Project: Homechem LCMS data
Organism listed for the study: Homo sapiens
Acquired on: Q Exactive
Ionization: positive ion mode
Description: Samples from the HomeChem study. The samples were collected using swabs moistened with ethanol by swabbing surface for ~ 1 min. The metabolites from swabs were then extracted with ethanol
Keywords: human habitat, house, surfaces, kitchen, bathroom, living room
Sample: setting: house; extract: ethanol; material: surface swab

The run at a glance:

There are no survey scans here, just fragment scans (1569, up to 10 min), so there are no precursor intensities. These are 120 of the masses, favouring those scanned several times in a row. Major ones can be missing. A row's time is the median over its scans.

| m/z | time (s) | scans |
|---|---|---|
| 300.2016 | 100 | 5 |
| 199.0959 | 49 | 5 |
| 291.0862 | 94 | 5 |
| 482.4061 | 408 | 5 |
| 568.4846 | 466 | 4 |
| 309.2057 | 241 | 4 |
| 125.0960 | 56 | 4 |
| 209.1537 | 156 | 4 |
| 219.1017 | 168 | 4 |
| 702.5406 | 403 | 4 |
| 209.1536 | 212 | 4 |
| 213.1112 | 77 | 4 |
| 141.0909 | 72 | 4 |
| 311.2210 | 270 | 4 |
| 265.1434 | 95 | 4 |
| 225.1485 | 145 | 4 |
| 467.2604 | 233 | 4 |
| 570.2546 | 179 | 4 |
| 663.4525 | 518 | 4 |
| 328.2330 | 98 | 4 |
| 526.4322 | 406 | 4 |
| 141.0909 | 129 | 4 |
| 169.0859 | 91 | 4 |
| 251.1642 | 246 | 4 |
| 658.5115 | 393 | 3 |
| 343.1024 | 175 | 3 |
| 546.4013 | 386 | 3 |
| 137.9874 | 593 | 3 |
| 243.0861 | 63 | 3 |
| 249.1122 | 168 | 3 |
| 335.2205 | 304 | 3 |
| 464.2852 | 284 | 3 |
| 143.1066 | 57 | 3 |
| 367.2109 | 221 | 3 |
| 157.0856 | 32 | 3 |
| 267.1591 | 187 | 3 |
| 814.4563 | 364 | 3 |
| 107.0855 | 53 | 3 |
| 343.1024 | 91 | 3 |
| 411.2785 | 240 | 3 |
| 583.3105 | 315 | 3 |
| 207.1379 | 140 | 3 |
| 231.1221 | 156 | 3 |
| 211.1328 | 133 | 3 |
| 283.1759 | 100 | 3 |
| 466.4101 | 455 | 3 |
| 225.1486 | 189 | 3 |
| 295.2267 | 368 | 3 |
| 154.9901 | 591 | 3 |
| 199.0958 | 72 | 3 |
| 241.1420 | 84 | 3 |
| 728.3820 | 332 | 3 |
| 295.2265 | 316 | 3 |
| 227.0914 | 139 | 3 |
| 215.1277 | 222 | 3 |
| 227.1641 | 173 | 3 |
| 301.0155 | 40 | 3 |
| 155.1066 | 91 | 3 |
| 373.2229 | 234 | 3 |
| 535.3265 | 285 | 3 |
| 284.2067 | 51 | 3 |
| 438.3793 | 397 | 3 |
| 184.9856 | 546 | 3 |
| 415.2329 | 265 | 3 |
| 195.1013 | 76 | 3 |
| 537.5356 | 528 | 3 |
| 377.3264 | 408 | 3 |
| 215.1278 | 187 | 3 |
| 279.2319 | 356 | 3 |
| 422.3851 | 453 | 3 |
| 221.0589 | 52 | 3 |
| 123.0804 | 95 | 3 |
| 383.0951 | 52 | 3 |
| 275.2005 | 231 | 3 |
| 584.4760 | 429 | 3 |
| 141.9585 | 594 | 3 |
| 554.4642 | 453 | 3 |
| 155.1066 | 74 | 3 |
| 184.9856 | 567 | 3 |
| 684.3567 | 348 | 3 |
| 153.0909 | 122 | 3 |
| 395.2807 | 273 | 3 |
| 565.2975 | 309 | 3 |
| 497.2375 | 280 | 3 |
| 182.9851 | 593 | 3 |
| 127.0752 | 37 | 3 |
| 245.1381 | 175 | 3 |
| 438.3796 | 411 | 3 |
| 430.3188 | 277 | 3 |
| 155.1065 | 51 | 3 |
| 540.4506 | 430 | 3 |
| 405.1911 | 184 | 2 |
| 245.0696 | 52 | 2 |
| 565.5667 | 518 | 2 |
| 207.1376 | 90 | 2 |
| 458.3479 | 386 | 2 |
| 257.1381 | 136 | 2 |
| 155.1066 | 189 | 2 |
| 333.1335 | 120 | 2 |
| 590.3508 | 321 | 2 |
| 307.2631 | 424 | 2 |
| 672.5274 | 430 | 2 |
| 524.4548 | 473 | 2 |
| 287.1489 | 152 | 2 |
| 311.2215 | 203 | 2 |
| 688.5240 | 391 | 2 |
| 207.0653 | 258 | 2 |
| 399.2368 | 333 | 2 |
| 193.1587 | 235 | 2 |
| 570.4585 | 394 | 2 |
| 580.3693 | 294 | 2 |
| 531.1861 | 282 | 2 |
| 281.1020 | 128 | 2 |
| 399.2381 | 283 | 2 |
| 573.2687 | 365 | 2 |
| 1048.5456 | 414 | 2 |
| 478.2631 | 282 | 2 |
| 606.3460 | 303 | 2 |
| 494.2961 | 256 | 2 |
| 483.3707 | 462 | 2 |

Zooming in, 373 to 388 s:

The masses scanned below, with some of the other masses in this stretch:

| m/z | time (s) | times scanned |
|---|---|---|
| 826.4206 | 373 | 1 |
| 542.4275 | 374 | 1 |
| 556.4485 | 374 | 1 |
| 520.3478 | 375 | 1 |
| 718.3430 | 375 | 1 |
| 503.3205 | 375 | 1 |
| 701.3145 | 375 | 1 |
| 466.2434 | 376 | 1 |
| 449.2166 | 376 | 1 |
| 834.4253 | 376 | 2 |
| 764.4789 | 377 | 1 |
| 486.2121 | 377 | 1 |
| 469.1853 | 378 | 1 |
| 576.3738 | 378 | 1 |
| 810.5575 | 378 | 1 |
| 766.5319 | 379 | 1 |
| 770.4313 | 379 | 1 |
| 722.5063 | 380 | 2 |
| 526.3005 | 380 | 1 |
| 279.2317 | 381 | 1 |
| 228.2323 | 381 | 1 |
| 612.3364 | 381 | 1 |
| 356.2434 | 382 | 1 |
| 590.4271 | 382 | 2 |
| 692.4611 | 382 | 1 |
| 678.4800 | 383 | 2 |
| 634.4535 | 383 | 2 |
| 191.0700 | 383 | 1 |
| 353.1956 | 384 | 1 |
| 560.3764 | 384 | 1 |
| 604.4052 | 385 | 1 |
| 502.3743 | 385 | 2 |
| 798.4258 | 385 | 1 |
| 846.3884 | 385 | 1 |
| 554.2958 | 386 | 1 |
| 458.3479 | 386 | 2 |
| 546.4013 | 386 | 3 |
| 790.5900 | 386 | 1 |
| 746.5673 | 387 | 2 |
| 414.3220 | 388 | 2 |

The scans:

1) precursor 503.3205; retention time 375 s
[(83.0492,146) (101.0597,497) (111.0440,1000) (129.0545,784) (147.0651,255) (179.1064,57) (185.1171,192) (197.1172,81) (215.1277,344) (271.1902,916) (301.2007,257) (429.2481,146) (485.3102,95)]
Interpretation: Assigned product ions: 271.1902 C15H27O4+, 129.0545 C6H9O3+, 111.0440 C6H7O2+, 101.0597 C5H9O2+. C26H47O9+; most likely C26H46O9 as [M+H]+. No structure assigned. (p = 0.91)

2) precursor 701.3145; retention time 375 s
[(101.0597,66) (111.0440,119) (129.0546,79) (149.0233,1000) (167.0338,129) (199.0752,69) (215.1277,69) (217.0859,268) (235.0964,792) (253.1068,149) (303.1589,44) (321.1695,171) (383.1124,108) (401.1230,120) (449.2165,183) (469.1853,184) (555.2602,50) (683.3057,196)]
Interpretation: Best ion formula, uncertain: C37H49O13+. This ion alone may not settle the call. (p = 0.67)

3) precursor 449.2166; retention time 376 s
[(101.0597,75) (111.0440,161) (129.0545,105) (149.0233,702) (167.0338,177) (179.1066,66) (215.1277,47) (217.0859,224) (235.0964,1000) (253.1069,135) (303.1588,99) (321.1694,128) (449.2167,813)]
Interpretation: Fragments: 235.0964 C13H15O4+, 217.0859 C13H13O3+, 167.0338 C8H7O4+, 149.0233 C8H5O3+. Best ion formula, uncertain: C24H33O8+. (p = 0.83)

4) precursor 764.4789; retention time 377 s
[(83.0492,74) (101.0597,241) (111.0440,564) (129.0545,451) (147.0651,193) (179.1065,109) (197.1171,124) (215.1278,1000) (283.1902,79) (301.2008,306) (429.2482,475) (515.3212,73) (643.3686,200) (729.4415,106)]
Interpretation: Assigned ions: 215.1278 C11H19O4+, 111.0440 C6H7O2+. C38H70NO14+; most likely C38H66O14 as [M+NH4]+. No structure assigned. (p = 0.95)

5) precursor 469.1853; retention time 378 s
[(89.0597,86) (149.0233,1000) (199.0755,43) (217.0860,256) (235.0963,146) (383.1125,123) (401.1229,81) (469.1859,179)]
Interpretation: Fragments: 401.1229 C21H21O8+, 383.1125 C21H19O7+, 235.0963 C13H15O4+, 217.0860 C13H13O3+, 149.0233 C8H5O3+, 89.0597 C4H9O2+. Best ion formula, uncertain: C26H29O8+. (p = 0.58).
Structure candidates for C26H28O8 [M+H]+, most likely first: 0.19 CC1(C)COC(=O)c2ccccc2C(=O)OCC(C)(C)COC(=O)c2ccccc2C(=O)OC1; 0.08 CC1(C)COC(=O)c2ccc(cc2)C(=O)OCC(C)(C)COC(=O)c2ccc(cc2)C(=O)OC1; 0.06 CC1(C)COC(=O)c2cccc(c2)C(=O)OCC(C)(C)COC(=O)c2cccc(c2)C(=O)OC1; 0.67 not listed

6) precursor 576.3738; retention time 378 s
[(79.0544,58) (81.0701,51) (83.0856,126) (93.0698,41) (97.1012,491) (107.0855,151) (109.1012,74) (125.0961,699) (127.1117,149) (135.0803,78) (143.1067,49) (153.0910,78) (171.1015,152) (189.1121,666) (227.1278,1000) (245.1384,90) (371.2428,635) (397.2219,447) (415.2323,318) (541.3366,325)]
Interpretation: Precursor loses H2O + NH3 to 541.3366. Fragment formulas: 227.1278 C12H19O4+, 125.0961 C8H13O+. Best ion formula, uncertain: C29H54NO10+.

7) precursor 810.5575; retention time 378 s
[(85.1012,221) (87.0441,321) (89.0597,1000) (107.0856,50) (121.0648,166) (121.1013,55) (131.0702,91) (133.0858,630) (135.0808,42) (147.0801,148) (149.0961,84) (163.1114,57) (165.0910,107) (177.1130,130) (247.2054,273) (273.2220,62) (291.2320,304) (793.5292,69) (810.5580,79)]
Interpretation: Peaks explained: 291.2320 C19H31O2+, 247.2054 C17H27O+, 133.0858 C6H13O3+, 89.0597 C4H9O2+, 87.0441 C4H7O2+, 85.1012 C6H13+. Tentatively CCCCCCCCCc1ccc(OCCOCCOCCOCCOCCOCCOCCOCCOCCOCCOCCOCCOCCO)cc1 or a related isomer (C41H76O14, [M+NH4]+). (p = 0.52).
Structure candidates for C41H76O14 [M+NH4]+, most likely first: 0.23 CCCCCCCCCc1ccc(OCCOCCOCCOCCOCCOCCOCCOCCOCCOCCOCCOCCOCCO)cc1; 0.05 CCCCCCC(C)(C)c1ccc(OCCOCCOCCOCCOCCOCCOCCOCCOCCOCCOCCOCCOCCO)cc1; 0.05 CCC(C)CCC(CC)c1ccc(OCCOCCOCCOCCOCCOCCOCCOCCOCCOCCOCCOCCOCCO)cc1; 0.03 CCCCCC(C)(CC)c1ccc(OCCOCCOCCOCCOCCOCCOCCOCCOCCOCCOCCOCCOCCO)cc1; 0.64 not listed

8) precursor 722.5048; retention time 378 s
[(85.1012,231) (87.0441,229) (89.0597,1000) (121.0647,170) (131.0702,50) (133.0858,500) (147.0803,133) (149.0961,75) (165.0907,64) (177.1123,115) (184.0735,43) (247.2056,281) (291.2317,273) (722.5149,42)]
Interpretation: Fragments: 247.2056 C17H27O+, 133.0858 C6H13O3+, 89.0597 C4H9O2+. Tentatively CCCCCCCCCc1ccc(OCCOCCOCCOCCOCCOCCOCCOCCOCCOCCOCCO)cc1 or a related isomer (C37H68O12, [M+NH4]+). (p = 0.52). Class: Phenol ethers.
Structure candidates for C37H68O12 [M+NH4]+, most likely first: 0.37 CCCCCCCCCc1ccc(OCCOCCOCCOCCOCCOCCOCCOCCOCCOCCOCCO)cc1; 0.11 CCCCCCC(C)(C)c1ccc(OCCOCCOCCOCCOCCOCCOCCOCCOCCOCCOCCO)cc1; 0.06 CCC(C)CCC(CC)c1ccc(OCCOCCOCCOCCOCCOCCOCCOCCOCCOCCOCCO)cc1; 0.46 not listed

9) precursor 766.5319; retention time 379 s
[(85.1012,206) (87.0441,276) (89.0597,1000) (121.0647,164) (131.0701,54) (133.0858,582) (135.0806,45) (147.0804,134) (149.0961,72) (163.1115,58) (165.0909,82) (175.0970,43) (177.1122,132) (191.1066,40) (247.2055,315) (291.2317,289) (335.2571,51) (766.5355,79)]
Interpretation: Tentatively CCCCCCCCCc1ccc(OCCOCCOCCOCCOCCOCCOCCOCCOCCOCCOCCOCCO)cc1 or a related isomer (C39H72O13, [M+NH4]+). (p = 0.52).
Structure candidates for C39H72O13 [M+NH4]+, most likely first: 0.33 CCCCCCCCCc1ccc(OCCOCCOCCOCCOCCOCCOCCOCCOCCOCCOCCOCCO)cc1; 0.04 CCCCCCC(C)(C)c1ccc(OCCOCCOCCOCCOCCOCCOCCOCCOCCOCCOCCOCCO)cc1; 0.63 not listed

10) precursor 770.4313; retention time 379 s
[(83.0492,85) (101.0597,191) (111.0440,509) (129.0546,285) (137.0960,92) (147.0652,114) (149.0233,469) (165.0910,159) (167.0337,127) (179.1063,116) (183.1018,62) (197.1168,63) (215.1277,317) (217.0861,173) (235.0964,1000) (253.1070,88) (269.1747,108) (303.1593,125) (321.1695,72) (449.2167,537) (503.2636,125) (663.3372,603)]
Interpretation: By mass alone: 165.0910 C10H13O2+, 147.0652 C6H11O4+, 129.0546 C6H9O3+, 111.0440 C6H7O2+, 101.0597 C5H9O2+. No formula scored well. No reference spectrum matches.

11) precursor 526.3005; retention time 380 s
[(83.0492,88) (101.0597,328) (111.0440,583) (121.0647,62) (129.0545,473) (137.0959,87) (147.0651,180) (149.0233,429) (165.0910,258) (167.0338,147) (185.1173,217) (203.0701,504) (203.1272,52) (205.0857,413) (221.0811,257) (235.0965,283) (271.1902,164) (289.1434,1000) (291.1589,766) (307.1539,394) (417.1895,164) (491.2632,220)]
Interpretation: Precursor loses H2O + NH3 to 491.2632. Best ion formula, uncertain: C27H44NO9+. The call may need more than this one scan. (p = 0.59)

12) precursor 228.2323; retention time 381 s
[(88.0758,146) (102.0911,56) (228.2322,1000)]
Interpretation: Peaks explained: 102.0911 C5H12NO+, 88.0758 C4H10NO+. [M+H]+ of C14H29NO: Tetradecanamide, CCCCCCCCCCCCCC(N)=O, or an isomer much like it. (p = 0.91) Class: Fatty Acyls.

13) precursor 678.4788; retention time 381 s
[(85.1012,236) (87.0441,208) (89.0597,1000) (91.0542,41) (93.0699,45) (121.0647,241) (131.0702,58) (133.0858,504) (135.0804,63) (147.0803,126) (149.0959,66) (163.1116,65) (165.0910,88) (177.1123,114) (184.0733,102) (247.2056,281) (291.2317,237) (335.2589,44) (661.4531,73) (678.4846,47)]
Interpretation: Fragment formulas: 133.0858 C6H13O3+, 89.0597 C4H9O2+. Tentatively CCCCCCCCCc1ccc(OCCOCCOCCOCCOCCOCCOCCOCCOCCOCCO)cc1 or a related isomer (C35H64O11, [M+NH4]+). (p = 0.52). Class: Phenol ethers.
Structure candidates for C35H64O11 [M+NH4]+, most likely first: 0.18 CCCCCCCCCc1ccc(OCCOCCOCCOCCOCCOCCOCCOCCOCCOCCO)cc1; 0.14 CCCCCCC(C)(C)c1ccc(OCCOCCOCCOCCOCCOCCOCCOCCOCCOCCO)cc1; 0.06 CC(C)CC(C)CC(C)c1ccc(OCCOCCOCCOCCOCCOCCOCCOCCOCCOCCO)cc1; 0.62 not listed

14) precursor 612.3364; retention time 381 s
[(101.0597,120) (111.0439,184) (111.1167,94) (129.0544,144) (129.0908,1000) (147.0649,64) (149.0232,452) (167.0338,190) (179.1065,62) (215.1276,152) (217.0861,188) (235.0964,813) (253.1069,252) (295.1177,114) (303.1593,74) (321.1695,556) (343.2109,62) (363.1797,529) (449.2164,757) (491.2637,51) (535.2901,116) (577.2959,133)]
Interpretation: By mass alone: 129.0908 C7H13O2+, 129.0544 C6H9O3+, 111.1167 C8H15+, 111.0439 C6H7O2+, 101.0597 C5H9O2+. Ranked ion formulas (unconfirmed): C31H50NO11+, score 0.18. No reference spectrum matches.

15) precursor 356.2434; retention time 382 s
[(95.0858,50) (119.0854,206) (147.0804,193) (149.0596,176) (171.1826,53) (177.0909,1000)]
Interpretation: Fragment formulas: 177.0909 C11H13O2+, 119.0854 C9H11+. The ion is C19H34NO5+. (p = 1.00) Class: Benzodioxoles.

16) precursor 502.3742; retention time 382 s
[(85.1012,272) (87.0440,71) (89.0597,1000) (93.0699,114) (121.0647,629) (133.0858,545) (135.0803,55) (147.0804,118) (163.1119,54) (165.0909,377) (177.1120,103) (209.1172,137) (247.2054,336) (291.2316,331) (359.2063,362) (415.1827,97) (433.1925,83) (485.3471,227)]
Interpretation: Precursor loses NH3 to 485.3471. C27H52NO7+; most likely C27H48O7 as [M+NH4]+. No structure assigned. (p = 1.00). Class: Benzene and substituted derivatives.
Structure candidates for C27H48O7 [M+NH4]+, most likely first: 0.21 CCCCCCC(C)(C)c1ccc(OCCOCCOCCOCCOCCOCCO)cc1; 0.14 CCCCCCCCCc1ccc(OCCOCCOCCOCCOCCOCCO)cc1; 0.65 not listed

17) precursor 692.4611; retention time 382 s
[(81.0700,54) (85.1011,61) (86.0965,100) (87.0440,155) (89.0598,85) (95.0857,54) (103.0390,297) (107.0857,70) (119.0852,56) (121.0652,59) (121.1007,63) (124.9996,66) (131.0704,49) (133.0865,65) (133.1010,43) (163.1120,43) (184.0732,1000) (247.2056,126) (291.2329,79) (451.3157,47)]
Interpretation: By mass alone: 107.0857 C8H11+, 103.0390 C4H7O3+, 89.0598 C4H9O2+, 87.0440 C4H7O2+, 86.0965 C5H12N+. No formula scored well. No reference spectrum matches.

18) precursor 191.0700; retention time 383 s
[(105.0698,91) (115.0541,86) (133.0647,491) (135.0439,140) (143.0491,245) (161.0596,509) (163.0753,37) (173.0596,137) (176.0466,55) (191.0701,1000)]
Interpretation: Fragments: 161.0596 C10H9O2+, 143.0491 C10H7O+, 135.0439 C8H7O2+, 133.0647 C9H9O+, 115.0541 C9H7+, 105.0698 C8H9+. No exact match. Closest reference: Sinapyl alcohol, COc1cc(C=CCO)cc(OC)c1O ([M+H-H2O]+ 193.0859), shifted by -2.0157 (-H2). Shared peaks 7, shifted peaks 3. That gives C11H11O3+. The link is tentative.

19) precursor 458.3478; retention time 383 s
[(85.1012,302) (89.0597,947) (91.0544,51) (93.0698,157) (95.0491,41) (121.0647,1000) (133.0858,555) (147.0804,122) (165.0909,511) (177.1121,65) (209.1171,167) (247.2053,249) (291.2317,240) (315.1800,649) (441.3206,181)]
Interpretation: Precursor loses NH3 to 441.3206. Fragment formulas: 315.1800 C16H27O6+, 121.0647 C8H9O+. C25H48NO6+; most likely C25H44O6 as [M+NH4]+. No structure assigned. (p = 1.00). Class: Benzene and substituted derivatives.
Structure candidates for C25H44O6 [M+NH4]+, most likely first: 0.28 CCCCCCC(C)(C)c1ccc(OCCOCCOCCOCCOCCO)cc1; 0.14 CCCCCCCCCc1ccc(OCCOCCOCCOCCOCCO)cc1; 0.58 not listed

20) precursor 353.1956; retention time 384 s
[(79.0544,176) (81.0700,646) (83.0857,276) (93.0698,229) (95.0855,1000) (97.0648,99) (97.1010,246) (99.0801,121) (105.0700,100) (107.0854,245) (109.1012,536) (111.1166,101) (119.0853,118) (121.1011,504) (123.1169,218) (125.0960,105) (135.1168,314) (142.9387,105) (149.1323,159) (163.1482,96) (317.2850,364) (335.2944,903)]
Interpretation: Assigned product ions: 135.1168 C10H15+, 121.1011 C9H13+, 109.1012 C8H13+, 95.0855 C7H11+, 83.0857 C6H11+, 81.0700 C6H9+. Best ion formula, uncertain: C19H29O6+. (p = 0.83)

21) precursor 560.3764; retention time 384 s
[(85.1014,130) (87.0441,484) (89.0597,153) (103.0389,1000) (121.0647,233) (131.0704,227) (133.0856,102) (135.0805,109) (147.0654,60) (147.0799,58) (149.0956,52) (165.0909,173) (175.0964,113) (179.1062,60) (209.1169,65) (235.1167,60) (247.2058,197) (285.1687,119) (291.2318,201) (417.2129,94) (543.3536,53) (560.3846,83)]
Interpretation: By mass alone: 131.0704 C6H11O3+, 121.0647 C8H9O+, 103.0389 C4H7O3+, 89.0597 C4H9O2+, 87.0441 C4H7O2+. No formula scored well. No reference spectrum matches.

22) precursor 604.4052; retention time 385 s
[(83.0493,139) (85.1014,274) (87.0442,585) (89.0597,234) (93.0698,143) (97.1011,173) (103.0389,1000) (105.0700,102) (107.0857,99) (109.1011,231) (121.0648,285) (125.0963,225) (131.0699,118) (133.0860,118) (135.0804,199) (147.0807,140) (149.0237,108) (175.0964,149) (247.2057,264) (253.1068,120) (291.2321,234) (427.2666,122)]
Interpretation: Fragment formulas: 247.2057 C17H27O+, 121.0648 C8H9O+, 103.0389 C4H7O3+, 89.0597 C4H9O2+, 87.0442 C4H7O2+, 85.1014 C6H13+. Tentatively CCCCCCCCCc1ccc(OCCOCCOCCOCCOCCOCCOCCOCC(=O)O)cc1 or a related isomer (C31H54O10, [M+NH4]+). (p = 0.52). Class: Phenol ethers.
Structure candidates for C31H54O10 [M+NH4]+, most likely first: 0.39 CCCCCCCCCc1ccc(OCCOCCOCCOCCOCCOCCOCCOCC(=O)O)cc1; 0.05 CCC(C)CCC(CC)c1ccc(OCCOCCOCCOCCOCCOCCOCCOCC(=O)O)cc1; 0.03 CCCCCCC(C)(C)c1ccc(OCCOCCOCCOCCOCCOCCOCCOCC(=O)O)cc1 (in silico); 0.53 not listed

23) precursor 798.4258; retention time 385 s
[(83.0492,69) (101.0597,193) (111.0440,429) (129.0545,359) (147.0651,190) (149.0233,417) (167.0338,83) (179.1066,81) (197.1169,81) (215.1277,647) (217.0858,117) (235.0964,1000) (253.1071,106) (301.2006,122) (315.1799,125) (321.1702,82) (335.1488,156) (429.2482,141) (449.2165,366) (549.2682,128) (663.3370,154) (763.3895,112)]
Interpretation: Precursor loses H2O + NH3 to 763.3895. By mass alone: 147.0651 C6H11O4+, 129.0545 C6H9O3+, 111.0440 C6H7O2+, 101.0597 C5H9O2+, 83.0492 C5H7O+. No formula scored well. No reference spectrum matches.

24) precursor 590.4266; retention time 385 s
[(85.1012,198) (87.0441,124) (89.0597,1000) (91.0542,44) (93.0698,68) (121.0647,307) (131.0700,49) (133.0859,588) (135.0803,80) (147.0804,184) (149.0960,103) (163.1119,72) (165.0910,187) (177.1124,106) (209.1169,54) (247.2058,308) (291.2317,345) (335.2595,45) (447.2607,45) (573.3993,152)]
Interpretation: Precursor loses NH3 to 573.3993. Assigned product ions: 291.2317 C19H31O2+, 247.2058 C17H27O+. Tentatively CCCCCCCCCc1ccc(OCCOCCOCCOCCOCCOCCOCCOCCO)cc1 or a related isomer (C31H56O9, [M+NH4]+). (p = 0.52). Class: Phenol ethers.
Structure candidates for C31H56O9 [M+NH4]+, most likely first: 0.30 CCCCCCCCCc1ccc(OCCOCCOCCOCCOCCOCCOCCOCCO)cc1; 0.20 CCCCCCC(C)(C)c1ccc(OCCOCCOCCOCCOCCOCCOCCOCCO)cc1; 0.50 not listed

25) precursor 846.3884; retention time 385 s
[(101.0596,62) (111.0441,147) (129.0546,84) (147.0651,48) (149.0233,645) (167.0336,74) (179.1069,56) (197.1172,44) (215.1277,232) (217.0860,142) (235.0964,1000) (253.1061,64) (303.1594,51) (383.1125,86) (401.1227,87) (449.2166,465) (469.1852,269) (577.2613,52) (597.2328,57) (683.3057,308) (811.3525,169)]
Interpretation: Precursor loses H2O + NH3 to 811.3525. By mass alone: 129.0546 C6H9O3+, 111.0441 C6H7O2+, 101.0596 C5H9O2+. No formula scored well. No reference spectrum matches.

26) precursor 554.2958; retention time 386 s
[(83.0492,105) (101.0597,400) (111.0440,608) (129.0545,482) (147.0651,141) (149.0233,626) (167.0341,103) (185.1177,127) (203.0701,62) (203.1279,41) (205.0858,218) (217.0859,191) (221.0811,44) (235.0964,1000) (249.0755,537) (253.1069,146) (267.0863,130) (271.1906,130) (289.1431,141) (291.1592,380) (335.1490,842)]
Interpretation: Fragment formulas: 335.1490 C18H23O6+, 249.0755 C13H13O5+, 235.0964 C13H15O4+, 149.0233 C8H5O3+, 129.0545 C6H9O3+, 111.0440 C6H7O2+. Best ion formula, uncertain: C28H44NO10+. (p = 0.83)

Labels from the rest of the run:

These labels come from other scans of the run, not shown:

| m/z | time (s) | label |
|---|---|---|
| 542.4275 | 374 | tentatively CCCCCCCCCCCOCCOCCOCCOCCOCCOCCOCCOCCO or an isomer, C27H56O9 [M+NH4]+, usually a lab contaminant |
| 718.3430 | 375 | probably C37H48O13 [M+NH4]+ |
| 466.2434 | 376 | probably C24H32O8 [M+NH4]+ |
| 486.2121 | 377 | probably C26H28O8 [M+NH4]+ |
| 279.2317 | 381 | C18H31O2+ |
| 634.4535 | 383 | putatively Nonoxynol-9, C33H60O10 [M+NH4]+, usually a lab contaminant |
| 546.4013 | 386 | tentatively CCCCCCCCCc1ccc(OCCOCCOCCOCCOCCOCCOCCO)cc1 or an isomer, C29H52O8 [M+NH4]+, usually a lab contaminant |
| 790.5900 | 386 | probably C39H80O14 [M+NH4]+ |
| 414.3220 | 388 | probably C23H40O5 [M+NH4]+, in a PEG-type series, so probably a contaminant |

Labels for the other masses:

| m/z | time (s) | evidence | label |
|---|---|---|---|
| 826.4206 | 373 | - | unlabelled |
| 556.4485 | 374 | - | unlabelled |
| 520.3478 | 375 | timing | probably [M+NH4]+ of the molecule that gives 503.3205 (C26H46O9) |
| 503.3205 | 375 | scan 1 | probably C26H46O9 [M+H]+ |
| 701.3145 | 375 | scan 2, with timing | probably [M+H]+ of the molecule that gives 718.3430 (C37H48O13) |
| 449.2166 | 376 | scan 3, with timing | probably [M+H]+ of the molecule that gives 466.2434 (C24H32O8) |
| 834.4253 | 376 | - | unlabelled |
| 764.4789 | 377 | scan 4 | probably C38H66O14 [M+NH4]+ |
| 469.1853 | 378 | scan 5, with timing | probably [M+H]+ of the molecule that gives 486.2121 (C26H28O8) |
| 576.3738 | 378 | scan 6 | tentatively C29H54NO10+ |
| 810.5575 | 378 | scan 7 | tentatively CCCCCCCCCc1ccc(OCCOCCOCCOCCOCCOCCOCCOCCOCCOCCOCCOCCOCCO)cc1 or an isomer, C41H76O14 [M+NH4]+, usually a lab contaminant |
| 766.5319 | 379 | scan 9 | tentatively CCCCCCCCCc1ccc(OCCOCCOCCOCCOCCOCCOCCOCCOCCOCCOCCOCCO)cc1 or an isomer, C39H72O13 [M+NH4]+, usually a lab contaminant |
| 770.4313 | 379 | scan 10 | unlabelled |
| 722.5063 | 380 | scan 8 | tentatively CCCCCCCCCc1ccc(OCCOCCOCCOCCOCCOCCOCCOCCOCCOCCOCCO)cc1 or an isomer, C37H68O12 [M+NH4]+, usually a lab contaminant |
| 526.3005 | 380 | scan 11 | tentatively C27H44NO9+ |
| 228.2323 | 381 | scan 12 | Tetradecanamide or an isomer, C14H29NO [M+H]+, usually a lab contaminant |
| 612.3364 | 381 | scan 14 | unlabelled |
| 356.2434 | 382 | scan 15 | C19H34NO5+ |
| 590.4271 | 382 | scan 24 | tentatively CCCCCCCCCc1ccc(OCCOCCOCCOCCOCCOCCOCCOCCO)cc1 or an isomer, C31H56O9 [M+NH4]+, usually a lab contaminant |
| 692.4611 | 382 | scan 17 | unlabelled |
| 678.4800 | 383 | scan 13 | tentatively CCCCCCCCCc1ccc(OCCOCCOCCOCCOCCOCCOCCOCCOCCOCCO)cc1 or an isomer, C35H64O11 [M+NH4]+, usually a lab contaminant |
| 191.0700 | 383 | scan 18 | C11H11O3+ |
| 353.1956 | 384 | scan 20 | tentatively C19H29O6+ |
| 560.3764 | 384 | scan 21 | unlabelled |
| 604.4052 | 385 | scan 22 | tentatively CCCCCCCCCc1ccc(OCCOCCOCCOCCOCCOCCOCCOCC(=O)O)cc1 or an isomer, C31H54O10 [M+NH4]+, usually a lab contaminant |
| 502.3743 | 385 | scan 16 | probably C27H48O7 [M+NH4]+, in a PEG-type series, so probably a contaminant |
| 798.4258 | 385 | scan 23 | unlabelled |
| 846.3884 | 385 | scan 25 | unlabelled |
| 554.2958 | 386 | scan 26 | tentatively C28H44NO10+ |
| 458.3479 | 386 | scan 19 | probably C25H44O6 [M+NH4]+, in a PEG-type series, so probably a contaminant |
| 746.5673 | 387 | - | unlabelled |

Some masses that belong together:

- At 375 s, 2 masses probably come from one molecule, C37H48O13: 718.3430 [M+NH4]+ and 701.3145 [M+H]+.
- At 375 s, 2 masses probably come from one molecule, C26H46O9: 503.3205 [M+H]+ and 520.3478 [M+NH4]+.
- At 376 s, 2 masses probably come from one molecule, C24H32O8: 466.2434 [M+NH4]+ and 449.2166 [M+H]+.
- At 377 s, 2 masses probably come from one molecule, C26H28O8: 486.2121 [M+NH4]+ and 469.1853 [M+H]+.